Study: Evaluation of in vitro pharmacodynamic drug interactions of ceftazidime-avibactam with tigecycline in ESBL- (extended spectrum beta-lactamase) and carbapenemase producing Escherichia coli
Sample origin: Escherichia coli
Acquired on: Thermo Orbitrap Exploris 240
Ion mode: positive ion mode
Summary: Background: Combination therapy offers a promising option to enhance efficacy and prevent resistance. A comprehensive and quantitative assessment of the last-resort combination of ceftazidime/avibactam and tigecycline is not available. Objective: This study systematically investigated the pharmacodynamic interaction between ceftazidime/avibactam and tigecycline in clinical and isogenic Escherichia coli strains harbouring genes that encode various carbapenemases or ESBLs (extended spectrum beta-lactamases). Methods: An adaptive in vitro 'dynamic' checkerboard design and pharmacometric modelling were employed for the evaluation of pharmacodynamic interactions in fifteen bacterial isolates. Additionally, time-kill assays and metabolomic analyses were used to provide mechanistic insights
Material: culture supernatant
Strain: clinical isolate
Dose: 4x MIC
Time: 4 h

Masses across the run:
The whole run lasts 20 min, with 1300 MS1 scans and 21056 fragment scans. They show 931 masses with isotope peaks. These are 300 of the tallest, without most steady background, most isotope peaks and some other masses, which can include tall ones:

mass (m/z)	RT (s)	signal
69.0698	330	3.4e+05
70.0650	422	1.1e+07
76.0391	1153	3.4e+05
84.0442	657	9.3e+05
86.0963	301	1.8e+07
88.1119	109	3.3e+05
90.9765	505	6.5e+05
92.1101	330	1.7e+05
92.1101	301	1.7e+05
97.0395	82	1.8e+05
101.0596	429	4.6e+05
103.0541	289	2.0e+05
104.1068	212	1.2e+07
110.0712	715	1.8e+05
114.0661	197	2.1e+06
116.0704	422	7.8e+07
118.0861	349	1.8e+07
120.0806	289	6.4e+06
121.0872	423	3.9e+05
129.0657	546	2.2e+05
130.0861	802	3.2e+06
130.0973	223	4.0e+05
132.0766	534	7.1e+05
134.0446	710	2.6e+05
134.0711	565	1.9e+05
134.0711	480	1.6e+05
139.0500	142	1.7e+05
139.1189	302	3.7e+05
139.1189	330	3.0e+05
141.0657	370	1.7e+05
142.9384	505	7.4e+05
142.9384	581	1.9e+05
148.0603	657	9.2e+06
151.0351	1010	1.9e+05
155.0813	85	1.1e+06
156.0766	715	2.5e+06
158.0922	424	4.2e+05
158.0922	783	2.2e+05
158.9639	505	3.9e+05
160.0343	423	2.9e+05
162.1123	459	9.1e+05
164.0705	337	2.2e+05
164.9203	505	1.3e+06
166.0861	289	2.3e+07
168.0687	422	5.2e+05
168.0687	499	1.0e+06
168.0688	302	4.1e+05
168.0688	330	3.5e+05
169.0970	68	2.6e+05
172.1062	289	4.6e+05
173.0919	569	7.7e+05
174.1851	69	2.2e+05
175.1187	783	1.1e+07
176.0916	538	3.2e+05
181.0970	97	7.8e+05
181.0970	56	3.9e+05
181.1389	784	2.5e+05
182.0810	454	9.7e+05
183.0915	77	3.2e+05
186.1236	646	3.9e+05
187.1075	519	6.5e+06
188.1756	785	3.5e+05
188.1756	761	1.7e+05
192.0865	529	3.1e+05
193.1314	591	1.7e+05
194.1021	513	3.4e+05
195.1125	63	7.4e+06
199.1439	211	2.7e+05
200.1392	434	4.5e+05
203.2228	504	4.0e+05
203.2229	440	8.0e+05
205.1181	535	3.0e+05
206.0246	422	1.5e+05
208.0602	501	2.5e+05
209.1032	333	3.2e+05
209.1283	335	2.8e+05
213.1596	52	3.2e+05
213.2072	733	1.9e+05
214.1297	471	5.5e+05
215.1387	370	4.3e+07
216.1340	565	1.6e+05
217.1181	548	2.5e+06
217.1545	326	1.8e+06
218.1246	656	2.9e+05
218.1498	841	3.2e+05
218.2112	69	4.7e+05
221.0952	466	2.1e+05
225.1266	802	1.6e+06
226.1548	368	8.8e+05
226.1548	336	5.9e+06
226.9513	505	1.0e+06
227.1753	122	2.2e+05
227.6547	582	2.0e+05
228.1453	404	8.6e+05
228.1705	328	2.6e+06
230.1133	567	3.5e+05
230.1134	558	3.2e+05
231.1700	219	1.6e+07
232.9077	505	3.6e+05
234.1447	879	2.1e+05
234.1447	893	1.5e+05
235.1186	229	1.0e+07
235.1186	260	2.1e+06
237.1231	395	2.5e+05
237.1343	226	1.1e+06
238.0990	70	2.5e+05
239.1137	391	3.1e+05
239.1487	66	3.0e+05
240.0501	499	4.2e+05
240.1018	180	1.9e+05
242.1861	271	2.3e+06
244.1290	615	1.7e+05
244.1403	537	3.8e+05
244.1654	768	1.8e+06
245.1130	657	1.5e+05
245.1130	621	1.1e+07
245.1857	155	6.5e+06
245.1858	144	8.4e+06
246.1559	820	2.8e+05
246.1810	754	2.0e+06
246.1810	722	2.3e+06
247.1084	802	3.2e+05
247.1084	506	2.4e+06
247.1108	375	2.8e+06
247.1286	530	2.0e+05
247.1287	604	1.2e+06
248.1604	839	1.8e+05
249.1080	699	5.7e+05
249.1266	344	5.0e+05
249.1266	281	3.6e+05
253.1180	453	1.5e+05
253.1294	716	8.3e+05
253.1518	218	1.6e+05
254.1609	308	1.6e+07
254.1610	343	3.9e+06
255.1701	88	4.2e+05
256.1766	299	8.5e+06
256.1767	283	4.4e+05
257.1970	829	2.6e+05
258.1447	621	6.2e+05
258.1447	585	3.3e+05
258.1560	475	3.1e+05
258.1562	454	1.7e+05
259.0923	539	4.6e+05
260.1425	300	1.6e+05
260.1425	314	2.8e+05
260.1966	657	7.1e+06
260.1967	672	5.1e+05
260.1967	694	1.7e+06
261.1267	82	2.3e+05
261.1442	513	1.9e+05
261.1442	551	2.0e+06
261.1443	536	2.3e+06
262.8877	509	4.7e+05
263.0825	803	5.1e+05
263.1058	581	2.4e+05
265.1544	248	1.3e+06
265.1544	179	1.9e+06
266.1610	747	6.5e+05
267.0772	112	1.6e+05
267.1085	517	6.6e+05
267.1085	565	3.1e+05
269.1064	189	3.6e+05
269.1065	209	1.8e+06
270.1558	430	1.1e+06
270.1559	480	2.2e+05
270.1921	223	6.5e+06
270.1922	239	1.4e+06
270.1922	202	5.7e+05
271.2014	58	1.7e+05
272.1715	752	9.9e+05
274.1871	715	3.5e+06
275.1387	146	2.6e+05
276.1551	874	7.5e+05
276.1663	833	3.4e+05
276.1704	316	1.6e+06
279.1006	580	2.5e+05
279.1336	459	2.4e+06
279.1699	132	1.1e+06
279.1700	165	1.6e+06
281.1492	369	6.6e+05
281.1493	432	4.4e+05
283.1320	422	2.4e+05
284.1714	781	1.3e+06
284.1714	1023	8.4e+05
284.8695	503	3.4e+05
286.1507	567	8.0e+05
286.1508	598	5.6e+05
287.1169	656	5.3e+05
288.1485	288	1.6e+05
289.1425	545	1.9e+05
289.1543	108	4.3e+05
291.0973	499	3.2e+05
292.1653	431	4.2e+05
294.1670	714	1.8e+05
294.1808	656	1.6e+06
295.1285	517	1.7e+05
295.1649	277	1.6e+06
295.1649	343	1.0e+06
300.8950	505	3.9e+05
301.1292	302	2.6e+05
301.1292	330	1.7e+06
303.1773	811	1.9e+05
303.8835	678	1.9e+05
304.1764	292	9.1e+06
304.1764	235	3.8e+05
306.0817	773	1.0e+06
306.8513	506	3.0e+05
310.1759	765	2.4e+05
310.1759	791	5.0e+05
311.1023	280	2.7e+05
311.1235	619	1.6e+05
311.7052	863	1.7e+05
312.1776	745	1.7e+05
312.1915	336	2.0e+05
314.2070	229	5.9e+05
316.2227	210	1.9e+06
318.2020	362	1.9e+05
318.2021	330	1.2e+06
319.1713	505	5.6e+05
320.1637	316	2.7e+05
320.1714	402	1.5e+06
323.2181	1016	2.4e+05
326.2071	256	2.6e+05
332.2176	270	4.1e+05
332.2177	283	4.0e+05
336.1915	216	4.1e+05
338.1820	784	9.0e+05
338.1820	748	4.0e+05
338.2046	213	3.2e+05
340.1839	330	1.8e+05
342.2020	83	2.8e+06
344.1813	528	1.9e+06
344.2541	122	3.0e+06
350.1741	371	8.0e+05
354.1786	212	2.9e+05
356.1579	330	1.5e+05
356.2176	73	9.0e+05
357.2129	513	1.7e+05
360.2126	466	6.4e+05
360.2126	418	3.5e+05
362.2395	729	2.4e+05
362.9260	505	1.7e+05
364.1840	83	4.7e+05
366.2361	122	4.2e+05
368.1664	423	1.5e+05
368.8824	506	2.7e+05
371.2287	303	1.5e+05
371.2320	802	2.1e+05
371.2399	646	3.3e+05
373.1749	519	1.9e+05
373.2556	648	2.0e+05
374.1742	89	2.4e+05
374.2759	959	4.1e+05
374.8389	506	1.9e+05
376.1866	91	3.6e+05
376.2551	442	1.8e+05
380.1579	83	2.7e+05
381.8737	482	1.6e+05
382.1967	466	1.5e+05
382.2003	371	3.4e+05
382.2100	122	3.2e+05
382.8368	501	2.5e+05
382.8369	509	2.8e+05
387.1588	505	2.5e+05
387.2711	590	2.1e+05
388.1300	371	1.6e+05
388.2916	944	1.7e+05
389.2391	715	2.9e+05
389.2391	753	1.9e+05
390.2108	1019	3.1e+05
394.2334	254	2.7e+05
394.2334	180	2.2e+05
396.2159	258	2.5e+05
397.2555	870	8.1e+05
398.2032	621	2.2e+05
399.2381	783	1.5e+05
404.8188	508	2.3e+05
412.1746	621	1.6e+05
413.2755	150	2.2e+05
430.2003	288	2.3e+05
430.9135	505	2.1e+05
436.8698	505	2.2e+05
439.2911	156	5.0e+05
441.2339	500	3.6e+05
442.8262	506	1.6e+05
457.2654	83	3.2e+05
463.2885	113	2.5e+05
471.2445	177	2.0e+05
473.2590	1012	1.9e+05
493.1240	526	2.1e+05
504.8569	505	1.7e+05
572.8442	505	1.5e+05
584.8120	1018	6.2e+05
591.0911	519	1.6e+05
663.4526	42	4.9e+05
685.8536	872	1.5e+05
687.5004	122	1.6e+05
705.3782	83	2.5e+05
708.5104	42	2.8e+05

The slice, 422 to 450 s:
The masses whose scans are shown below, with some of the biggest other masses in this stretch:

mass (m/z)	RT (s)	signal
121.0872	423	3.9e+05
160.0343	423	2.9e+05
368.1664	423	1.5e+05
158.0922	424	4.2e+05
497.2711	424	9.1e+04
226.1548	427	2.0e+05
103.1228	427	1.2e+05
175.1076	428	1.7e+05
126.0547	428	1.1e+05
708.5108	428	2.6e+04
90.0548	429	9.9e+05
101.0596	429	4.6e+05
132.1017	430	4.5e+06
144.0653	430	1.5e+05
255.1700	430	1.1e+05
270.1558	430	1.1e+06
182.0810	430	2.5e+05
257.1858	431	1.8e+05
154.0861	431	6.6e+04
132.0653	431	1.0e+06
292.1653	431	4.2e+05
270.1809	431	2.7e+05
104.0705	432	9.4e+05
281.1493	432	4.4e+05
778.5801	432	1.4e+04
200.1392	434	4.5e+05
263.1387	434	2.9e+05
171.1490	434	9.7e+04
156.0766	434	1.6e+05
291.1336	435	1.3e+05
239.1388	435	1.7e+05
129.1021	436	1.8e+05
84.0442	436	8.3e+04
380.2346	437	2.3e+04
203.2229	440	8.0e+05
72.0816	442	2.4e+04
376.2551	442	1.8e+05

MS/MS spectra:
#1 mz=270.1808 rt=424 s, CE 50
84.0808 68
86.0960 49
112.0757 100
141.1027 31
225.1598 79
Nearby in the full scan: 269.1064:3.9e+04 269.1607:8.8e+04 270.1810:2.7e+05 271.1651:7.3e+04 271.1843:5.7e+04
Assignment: Composition C13H24N3O3+; not identified further. Likely class: Carboxylic acids and derivatives. A better scan would help confirm this.
Assigned peaks:
  m/z 225.1598 C12H21N2O2+ loss of CH3NO
  m/z 141.1027 C7H13N2O+
  m/z 112.0757 C6H10NO+
  m/z 86.0960 C5H12N+
  m/z 84.0808 C5H10N+

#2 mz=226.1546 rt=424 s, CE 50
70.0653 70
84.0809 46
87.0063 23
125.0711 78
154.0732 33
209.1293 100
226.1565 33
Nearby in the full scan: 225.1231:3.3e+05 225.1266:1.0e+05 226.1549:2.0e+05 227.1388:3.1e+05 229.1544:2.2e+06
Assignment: C11H20N3O2+; most likely C11H19N3O2 as [M+H]+. No structure assigned.
Assigned peaks:
  m/z 226.1565 precursor
  m/z 209.1293 C11H17N2O2+ loss of NH3
  m/z 154.0732 C7H10N2O2+•
  m/z 125.0711 C6H9N2O+
  m/z 84.0809 C5H10N+
  m/z 70.0653 C4H8N+

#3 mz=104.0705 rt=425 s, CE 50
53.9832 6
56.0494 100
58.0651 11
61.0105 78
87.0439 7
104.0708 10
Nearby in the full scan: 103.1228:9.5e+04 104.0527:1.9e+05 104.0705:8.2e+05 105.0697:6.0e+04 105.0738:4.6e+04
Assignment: C4H10NO2+; most likely C4H9NO2 as [M+H]+. No structure assigned.
Assigned peaks:
  m/z 104.0708 precursor
  m/z 87.0439 C4H7O2+ loss of NH3
  m/z 58.0651 C3H8N+ loss of CH2O2
  m/z 56.0494 C3H6N+ loss of CH4O2
Possible structures for C4H9NO2 [M+H]+ (probability):
  (3-aminooxetan-3-yl)methanol, NC1(CO)COC1 0.11
  not listed 0.89

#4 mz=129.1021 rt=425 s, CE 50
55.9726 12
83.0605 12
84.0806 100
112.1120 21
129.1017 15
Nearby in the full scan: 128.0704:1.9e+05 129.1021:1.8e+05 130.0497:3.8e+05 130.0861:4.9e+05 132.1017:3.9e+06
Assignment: C6H13N2O+; most likely C6H12N2O as [M+H]+. No structure assigned.
Assigned peaks:
  m/z 129.1017 precursor
  m/z 84.0806 C5H10N+ loss of CH3NO
  m/z 83.0605 C4H7N2+ loss of C2H6O
Possible structures for C6H12N2O [M+H]+ (probability):
  NC1CCCCNC1=O 0.13
  not listed 0.87

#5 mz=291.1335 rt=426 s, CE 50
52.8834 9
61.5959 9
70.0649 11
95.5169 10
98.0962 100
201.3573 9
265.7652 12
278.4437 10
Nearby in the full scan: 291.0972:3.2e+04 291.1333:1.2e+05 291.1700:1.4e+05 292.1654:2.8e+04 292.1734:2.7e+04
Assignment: C15H19N2O4+; most likely C15H18N2O4 as [M+H]+. No structure assigned. A better scan would help confirm this. The spectrum may be mixed.
Assigned peaks:
  m/z 98.0962 C6H12N+
  m/z 70.0649 C4H8N+

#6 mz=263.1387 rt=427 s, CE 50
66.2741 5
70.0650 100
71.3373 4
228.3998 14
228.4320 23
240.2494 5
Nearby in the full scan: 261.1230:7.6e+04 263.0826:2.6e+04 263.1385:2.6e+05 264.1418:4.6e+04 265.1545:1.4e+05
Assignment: Ion formula probably C14H19N2O3+. A better scan would help confirm this.
Assigned peaks:
  m/z 70.0650 C4H8N+
Possible structures for C14H18N2O3 [M+H]+ (probability):
  Prolylyphenylalanine, O=C(O)C(Cc1ccccc1)NC(=O)C1CCCN1 0.13
  not listed 0.87

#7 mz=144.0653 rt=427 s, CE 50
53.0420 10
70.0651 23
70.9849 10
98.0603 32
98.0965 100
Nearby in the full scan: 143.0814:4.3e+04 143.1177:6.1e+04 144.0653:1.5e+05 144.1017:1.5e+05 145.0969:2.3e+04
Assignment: C6H10NO3+; most likely C6H9NO3 as [M+H]+. No structure assigned. Some main peaks are unassigned, so the spectrum may be mixed.

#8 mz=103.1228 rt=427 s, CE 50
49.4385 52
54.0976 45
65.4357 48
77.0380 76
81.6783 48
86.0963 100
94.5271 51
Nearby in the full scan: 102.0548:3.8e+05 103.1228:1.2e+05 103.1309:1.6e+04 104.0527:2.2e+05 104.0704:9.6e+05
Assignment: [M+H]+ of C5H14N2, probably Cadaverine, NCCCCCN.

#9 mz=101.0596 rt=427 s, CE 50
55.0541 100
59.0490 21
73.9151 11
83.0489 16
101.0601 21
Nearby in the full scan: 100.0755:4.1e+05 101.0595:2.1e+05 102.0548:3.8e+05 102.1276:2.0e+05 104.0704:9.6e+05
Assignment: C5H9O2+; most likely C5H8O2 as [M+H]+. No structure assigned.
Assigned peaks:
  m/z 101.0601 precursor
  m/z 83.0489 C5H7O+ loss of H2O
  m/z 59.0490 C3H7O+ loss of C2H2O
  m/z 55.0541 C4H7+ loss of CH2O2
Possible structures for C5H8O2 [M+H]+ (probability):
  5-valerolactone, O=C1CCCCO1 0.26
  Gamma-Valerolactone, CC1CCC(=O)O1 0.09
  pent-2-enoic acid, CCC=CC(=O)O 0.03
  not listed 0.62

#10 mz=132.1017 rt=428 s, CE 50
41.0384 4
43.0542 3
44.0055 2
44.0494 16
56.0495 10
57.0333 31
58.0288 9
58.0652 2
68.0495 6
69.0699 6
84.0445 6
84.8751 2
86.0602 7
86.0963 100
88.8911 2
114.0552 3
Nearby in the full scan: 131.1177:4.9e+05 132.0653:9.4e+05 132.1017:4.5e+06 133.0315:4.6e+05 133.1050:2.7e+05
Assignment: [M+H]+ of C6H13NO2; probably Leucine, CC(C)CC(N)C(=O)O or a near isomer. Likely class: Carboxylic acids and derivatives.
Assigned peaks:
  m/z 86.0963 C5H12N+ loss of CH2O2
  m/z 86.0602 C4H8NO+ loss of C2H6O
  m/z 84.0445 C4H6NO+
  m/z 69.0699 C5H9+ loss of CH5NO2
  m/z 68.0495 C4H6N+
  m/z 58.0288 C2H4NO+ loss of C4H10O
  m/z 57.0333 C3H5O+ loss of C3H9NO
  m/z 56.0495 C3H6N+ loss of C3H8O2
  m/z 44.0494 C2H6N+ loss of C4H8O2
  m/z 41.0384 C3H5+ loss of C3H9NO2

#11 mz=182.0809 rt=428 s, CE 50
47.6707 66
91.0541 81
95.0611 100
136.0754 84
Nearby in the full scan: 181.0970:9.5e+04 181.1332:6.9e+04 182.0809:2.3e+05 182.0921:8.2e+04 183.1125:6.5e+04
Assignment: C9H12NO3+; most likely C9H11NO3 as [M+H]+. No structure assigned. Some main peaks are unassigned, so the spectrum may be mixed.

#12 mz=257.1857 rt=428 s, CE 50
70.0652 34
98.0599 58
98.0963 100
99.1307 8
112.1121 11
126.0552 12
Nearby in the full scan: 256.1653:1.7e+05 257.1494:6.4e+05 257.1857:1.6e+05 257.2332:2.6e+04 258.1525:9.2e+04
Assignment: Ion formula probably C13H25N2O3+. The spectrum may be mixed.
Assigned peaks:
  m/z 126.0552 C6H8NO2+
  m/z 112.1121 C7H14N+
  m/z 98.0963 C6H12N+
  m/z 98.0599 C5H8NO+
  m/z 70.0652 C4H8N+

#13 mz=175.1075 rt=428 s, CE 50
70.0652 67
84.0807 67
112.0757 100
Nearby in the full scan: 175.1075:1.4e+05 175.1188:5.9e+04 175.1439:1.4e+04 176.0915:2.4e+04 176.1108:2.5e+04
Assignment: Composition C7H15N2O3+; not identified further. Likely class: Carboxylic acids and derivatives.
Assigned peaks:
  m/z 112.0757 C6H10NO+ loss of CH5NO2
  m/z 84.0807 C5H10N+ loss of C2H5NO3
  m/z 70.0652 C4H8N+
Possible structures for C7H14N2O3 [M+H]+ (probability):
  N-epsilon-Formyl-L-lysine, NC(CCCCNC=O)C(=O)O 0.14
  not listed 0.86

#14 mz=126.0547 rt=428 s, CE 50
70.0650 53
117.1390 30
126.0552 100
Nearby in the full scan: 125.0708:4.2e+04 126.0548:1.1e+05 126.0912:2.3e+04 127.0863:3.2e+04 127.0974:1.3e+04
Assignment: Composition C6H8NO2+; not identified further. A better scan would help confirm this.
Assigned peaks:
  m/z 126.0552 precursor
  m/z 70.0650 C4H8N+ loss of C2O2

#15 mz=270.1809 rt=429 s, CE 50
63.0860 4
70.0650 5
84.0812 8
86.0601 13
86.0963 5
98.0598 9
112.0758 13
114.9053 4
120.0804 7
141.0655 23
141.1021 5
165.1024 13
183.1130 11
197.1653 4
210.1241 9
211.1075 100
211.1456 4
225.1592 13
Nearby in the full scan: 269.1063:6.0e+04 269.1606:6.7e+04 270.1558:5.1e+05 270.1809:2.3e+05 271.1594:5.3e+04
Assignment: Composition C13H24N3O3+; not identified further. Likely class: Carboxylic acids and derivatives. A better scan would help confirm this. The spectrum may be mixed.
Assigned peaks:
  m/z 225.1592 C12H21N2O2+ loss of CH3NO
  m/z 211.1075 C10H15N2O3+ loss of C3H9N
  m/z 210.1241 C10H16N3O2+ loss of C3H8O
  m/z 197.1653 C11H21N2O+ loss of C2H3NO2
  m/z 183.1130 C9H15N2O2+ loss of C4H9NO
  m/z 165.1024 C9H13N2O+
  m/z 141.1021 C7H13N2O+
  m/z 141.0655 C6H9N2O2+
  m/z 120.0804 C8H10N+
  m/z 112.0758 C6H10NO+
  m/z 98.0598 C5H8NO+
  m/z 86.0963 C5H12N+
  m/z 86.0601 C4H8NO+
  m/z 84.0812 C5H10N+
  m/z 70.0650 C4H8N+

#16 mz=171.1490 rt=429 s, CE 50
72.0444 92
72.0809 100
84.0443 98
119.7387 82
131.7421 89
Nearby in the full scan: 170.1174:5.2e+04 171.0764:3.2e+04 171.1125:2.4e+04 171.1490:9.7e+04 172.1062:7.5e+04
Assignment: C9H19N2O+; most likely C9H18N2O as [M+H]+. No structure assigned.
Assigned peaks:
  m/z 84.0443 C4H6NO+ loss of C5H13N
  m/z 72.0809 C4H10N+ loss of C5H9NO
  m/z 72.0444 C3H6NO+ loss of C6H13N

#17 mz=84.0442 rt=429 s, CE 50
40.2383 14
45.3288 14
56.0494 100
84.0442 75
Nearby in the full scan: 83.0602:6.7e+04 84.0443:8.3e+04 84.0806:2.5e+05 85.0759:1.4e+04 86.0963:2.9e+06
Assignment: Ion formula probably C4H6NO+. A better scan would help confirm this. The spectrum may be mixed.
Assigned peaks:
  m/z 84.0442 precursor
  m/z 56.0494 C3H6N+ loss of CO

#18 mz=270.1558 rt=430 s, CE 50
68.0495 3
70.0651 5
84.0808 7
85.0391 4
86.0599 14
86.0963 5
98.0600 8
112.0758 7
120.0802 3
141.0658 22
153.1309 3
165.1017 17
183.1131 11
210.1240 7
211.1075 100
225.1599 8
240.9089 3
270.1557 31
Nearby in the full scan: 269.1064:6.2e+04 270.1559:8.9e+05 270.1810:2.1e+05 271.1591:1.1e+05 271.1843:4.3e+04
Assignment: C11H20N5O3+; most likely C11H19N5O3 as [M+H]+. No structure assigned.
Assigned peaks:
  m/z 270.1557 precursor
  m/z 211.1075 C10H15N2O3+ loss of CH5N3
  m/z 210.1240 C10H16N3O2+ loss of CH4N2O
  m/z 183.1131 C9H15N2O2+ loss of C2H5N3O
  m/z 165.1017 C9H13N2O+
  m/z 141.0658 C6H9N2O2+
  m/z 112.0758 C6H10NO+
  m/z 98.0600 C5H8NO+
  m/z 86.0963 C5H12N+
  m/z 86.0599 C4H8NO+
  m/z 84.0808 C5H10N+
  m/z 70.0651 C4H8N+
Possible structures for C11H19N5O3 [M+H]+ (probability):
  N=C(N)NCCCC1NC(=O)C2CC(O)CN2C1=O (in silico) 0.20
  not listed 0.80

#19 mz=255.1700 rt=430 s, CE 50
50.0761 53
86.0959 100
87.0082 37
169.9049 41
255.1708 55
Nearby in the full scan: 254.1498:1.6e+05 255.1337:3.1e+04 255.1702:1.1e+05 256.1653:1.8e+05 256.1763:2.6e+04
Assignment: Ion formula probably C13H23N2O3+. A better scan would help confirm this.
Assigned peaks:
  m/z 255.1708 precursor
  m/z 87.0082 C3H3O3+
  m/z 86.0959 C5H12N+

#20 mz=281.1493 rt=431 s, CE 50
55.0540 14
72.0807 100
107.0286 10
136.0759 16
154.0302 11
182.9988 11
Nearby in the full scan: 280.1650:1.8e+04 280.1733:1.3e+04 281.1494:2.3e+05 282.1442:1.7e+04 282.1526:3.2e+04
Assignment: [M+H]+ of C14H20N2O4; probably Val-Tyr, CC(C)C(N)C(=O)NC(Cc1ccc(O)cc1)C(=O)O or a near isomer. Likely class: Carboxylic acids and derivatives.
Assigned peaks:
  m/z 136.0759 C8H10NO+
  m/z 72.0807 C4H10N+
  m/z 55.0540 C4H7+

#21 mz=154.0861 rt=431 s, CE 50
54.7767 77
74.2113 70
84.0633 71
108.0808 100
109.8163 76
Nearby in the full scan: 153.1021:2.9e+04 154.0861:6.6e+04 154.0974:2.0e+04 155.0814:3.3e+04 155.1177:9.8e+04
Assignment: Composition C8H12NO2+; not identified further. A better scan would help confirm this. Some main peaks are unassigned, so the spectrum may be mixed.

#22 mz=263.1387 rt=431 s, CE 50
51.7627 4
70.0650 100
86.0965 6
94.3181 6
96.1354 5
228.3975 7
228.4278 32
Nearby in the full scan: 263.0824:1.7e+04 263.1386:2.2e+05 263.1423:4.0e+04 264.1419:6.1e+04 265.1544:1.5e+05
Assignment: Ion formula probably C14H19N2O3+.
Assigned peaks:
  m/z 86.0965 C5H12N+
  m/z 70.0650 C4H8N+
Possible structures for C14H18N2O3 [M+H]+ (probability):
  Prolylyphenylalanine, O=C(O)C(Cc1ccccc1)NC(=O)C1CCCN1 0.18
  not listed 0.82

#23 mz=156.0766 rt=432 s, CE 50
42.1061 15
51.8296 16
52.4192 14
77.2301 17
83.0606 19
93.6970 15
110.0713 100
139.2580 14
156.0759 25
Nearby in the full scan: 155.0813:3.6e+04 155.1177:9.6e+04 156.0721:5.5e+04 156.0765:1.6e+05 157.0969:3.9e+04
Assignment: [M+H]+ of C6H9N3O2; probably histidine, NC(Cc1c[nH]cn1)C(=O)O or a near isomer.
Assigned peaks:
  m/z 156.0759 precursor
  m/z 110.0713 C5H8N3+ loss of CH2O2
  m/z 83.0606 C4H7N2+ loss of C2H3NO2
Possible structures for C6H9N3O2 [M+H]+ (probability):
  histidine, NC(Cc1c[nH]cn1)C(=O)O 0.45
  not listed 0.55

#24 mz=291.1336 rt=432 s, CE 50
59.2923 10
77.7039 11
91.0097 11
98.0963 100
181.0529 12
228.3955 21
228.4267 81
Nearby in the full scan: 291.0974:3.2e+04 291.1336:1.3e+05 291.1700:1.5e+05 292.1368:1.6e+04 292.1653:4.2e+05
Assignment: Composition C15H19N2O4+; not identified further. A better scan would help confirm this. Some main peaks are unassigned, so the spectrum may be mixed. The spectrum may be mixed.

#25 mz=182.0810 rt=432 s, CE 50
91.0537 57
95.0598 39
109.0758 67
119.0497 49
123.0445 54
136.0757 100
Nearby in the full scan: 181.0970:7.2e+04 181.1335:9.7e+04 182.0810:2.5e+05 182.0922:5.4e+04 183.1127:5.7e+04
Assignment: Best structure, with high confidence: Tyrosine, NC(Cc1ccc(O)cc1)C(=O)O (C9H11NO3, [M+H]+).
Assigned peaks:
  m/z 136.0757 C8H10NO+ tyrosine immonium
  m/z 123.0445 C7H7O2+ loss of C2H5NO
  m/z 119.0497 C8H7O+ loss of CH5NO2
  m/z 91.0537 C7H7+ benzyl/tropylium
Possible structures for C9H11NO3 [M+H]+ (probability):
  Tyrosine, NC(Cc1ccc(O)cc1)C(=O)O 0.91
  not listed 0.09

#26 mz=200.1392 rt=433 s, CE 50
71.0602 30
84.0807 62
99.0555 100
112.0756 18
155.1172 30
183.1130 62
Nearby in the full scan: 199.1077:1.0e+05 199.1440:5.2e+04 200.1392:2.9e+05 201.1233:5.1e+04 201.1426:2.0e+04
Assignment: Composition C9H18N3O2+; not identified further.
Assigned peaks:
  m/z 183.1130 C9H15N2O2+ loss of NH3
  m/z 155.1172 C8H15N2O+ loss of CH3NO
  m/z 112.0756 C6H10NO+ loss of C3H8N2O
  m/z 99.0555 C4H7N2O+
  m/z 84.0807 C5H10N+
  m/z 71.0602 C3H7N2+
Possible structures for C9H17N3O2 [M+H]+ (probability):
  3-(4-aminobutyl)-6-methylpiperazine-2,5-dione, CC1NC(=O)C(CCCCN)NC1=O 0.27
  not listed 0.73

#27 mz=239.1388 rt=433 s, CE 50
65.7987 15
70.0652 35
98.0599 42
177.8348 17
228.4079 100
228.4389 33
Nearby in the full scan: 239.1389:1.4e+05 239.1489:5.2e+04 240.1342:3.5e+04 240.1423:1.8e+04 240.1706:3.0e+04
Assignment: Composition C12H19N2O3+; not identified further. Some main peaks are unassigned, so the spectrum may be mixed.

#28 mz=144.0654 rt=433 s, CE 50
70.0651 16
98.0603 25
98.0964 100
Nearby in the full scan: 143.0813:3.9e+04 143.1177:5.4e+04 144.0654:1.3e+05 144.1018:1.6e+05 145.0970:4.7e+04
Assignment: C6H10NO3+; most likely C6H9NO3 as [M+H]+. No structure assigned. Some main peaks are unassigned, so the spectrum may be mixed. The spectrum may be mixed.

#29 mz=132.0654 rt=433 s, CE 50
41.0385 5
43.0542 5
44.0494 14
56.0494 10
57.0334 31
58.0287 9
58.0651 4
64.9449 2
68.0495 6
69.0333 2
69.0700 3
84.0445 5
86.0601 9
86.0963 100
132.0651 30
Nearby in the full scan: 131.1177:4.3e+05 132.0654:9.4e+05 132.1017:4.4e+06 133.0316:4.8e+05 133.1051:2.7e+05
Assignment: Composition C5H10NO3+; not identified further. Some main peaks are unassigned, so the spectrum may be mixed. The spectrum may be mixed.

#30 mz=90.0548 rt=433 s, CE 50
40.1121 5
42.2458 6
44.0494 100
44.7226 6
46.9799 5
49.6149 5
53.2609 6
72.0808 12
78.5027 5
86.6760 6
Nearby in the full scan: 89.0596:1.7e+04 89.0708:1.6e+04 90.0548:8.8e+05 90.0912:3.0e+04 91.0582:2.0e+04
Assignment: Tentatively Alanine, CC(N)C(=O)O (C3H7NO2, [M+H]+).
Assigned peaks:
  m/z 44.0494 C2H6N+ loss of CH2O2
Possible structures for C3H7NO2 [M+H]+ (probability):
  Alanine, CC(N)C(=O)O 0.51
  Sarcosine, CNCC(=O)O 0.13
  not listed 0.36

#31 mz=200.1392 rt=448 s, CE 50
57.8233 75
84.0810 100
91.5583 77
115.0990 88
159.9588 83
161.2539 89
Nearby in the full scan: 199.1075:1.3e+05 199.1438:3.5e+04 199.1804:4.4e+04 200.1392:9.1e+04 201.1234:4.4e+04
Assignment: Composition C9H18N3O2+; not identified further. A better scan would help confirm this. Some main peaks are unassigned, so the spectrum may be mixed.

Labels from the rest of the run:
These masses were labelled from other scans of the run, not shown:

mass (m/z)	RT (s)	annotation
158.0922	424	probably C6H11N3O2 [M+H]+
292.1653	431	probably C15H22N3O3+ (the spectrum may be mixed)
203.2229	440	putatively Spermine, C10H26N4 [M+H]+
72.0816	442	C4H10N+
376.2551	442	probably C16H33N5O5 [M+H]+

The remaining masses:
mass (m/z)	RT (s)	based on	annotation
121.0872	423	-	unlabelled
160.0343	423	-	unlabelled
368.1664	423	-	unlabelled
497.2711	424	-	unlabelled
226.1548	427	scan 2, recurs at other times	probably C11H19N3O2 [M+H]+ (perhaps background, or a peak's tail)
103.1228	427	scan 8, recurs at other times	likely Cadaverine, C5H14N2 [M+H]+ (perhaps background, or a peak's tail)
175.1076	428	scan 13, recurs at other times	C7H15N2O3+ (perhaps background, or a peak's tail)
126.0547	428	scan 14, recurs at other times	probably C6H8NO2+ (perhaps background, or a peak's tail)
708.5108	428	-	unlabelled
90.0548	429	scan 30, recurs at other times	tentatively Alanine, C3H7NO2 [M+H]+ (perhaps background, or a peak's tail)
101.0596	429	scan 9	probably C5H8O2 [M+H]+
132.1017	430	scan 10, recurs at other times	likely Leucine or an isomer, C6H13NO2 [M+H]+ (perhaps background, or a peak's tail)
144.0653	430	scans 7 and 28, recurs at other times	probably C6H9NO3 [M+H]+ (the spectrum may be mixed) (perhaps background, or a peak's tail)
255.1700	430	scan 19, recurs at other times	tentatively C13H23N2O3+ (perhaps background, or a peak's tail)
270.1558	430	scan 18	probably C11H19N5O3 [M+H]+
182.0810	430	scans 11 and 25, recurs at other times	Tyrosine, C9H11NO3 [M+H]+ (perhaps background, or a peak's tail)
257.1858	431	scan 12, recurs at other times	tentatively C13H25N2O3+ (the spectrum may be mixed) (perhaps background, or a peak's tail)
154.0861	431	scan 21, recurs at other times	probably C8H12NO2+ (the spectrum may be mixed) (perhaps background, or a peak's tail)
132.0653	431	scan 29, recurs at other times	probably C5H10NO3+ (the spectrum may be mixed) (perhaps background, or a peak's tail)
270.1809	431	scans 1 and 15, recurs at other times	probably C13H24N3O3+ (perhaps background, or a peak's tail)
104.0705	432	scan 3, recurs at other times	probably C4H9NO2 [M+H]+ (perhaps background, or a peak's tail)
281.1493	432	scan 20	likely Val-Tyr or an isomer, C14H20N2O4 [M+H]+
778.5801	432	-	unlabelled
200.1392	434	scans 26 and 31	C9H18N3O2+
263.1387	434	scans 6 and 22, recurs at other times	tentatively C14H19N2O3+ (perhaps background, or a peak's tail)
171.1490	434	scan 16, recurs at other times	probably C9H18N2O [M+H]+ (perhaps background, or a peak's tail)
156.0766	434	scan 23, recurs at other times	likely histidine or an isomer, C6H9N3O2 [M+H]+ (perhaps background, or a peak's tail)
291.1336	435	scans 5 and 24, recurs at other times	probably C15H18N2O4 [M+H]+ (the spectrum may be mixed) (perhaps background, or a peak's tail)
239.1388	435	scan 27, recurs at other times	probably C12H19N2O3+ (the spectrum may be mixed) (perhaps background, or a peak's tail)
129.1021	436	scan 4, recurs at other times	probably C6H12N2O [M+H]+ (perhaps background, or a peak's tail)
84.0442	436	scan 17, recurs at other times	tentatively C4H6NO+ (the spectrum may be mixed) (perhaps background, or a peak's tail)
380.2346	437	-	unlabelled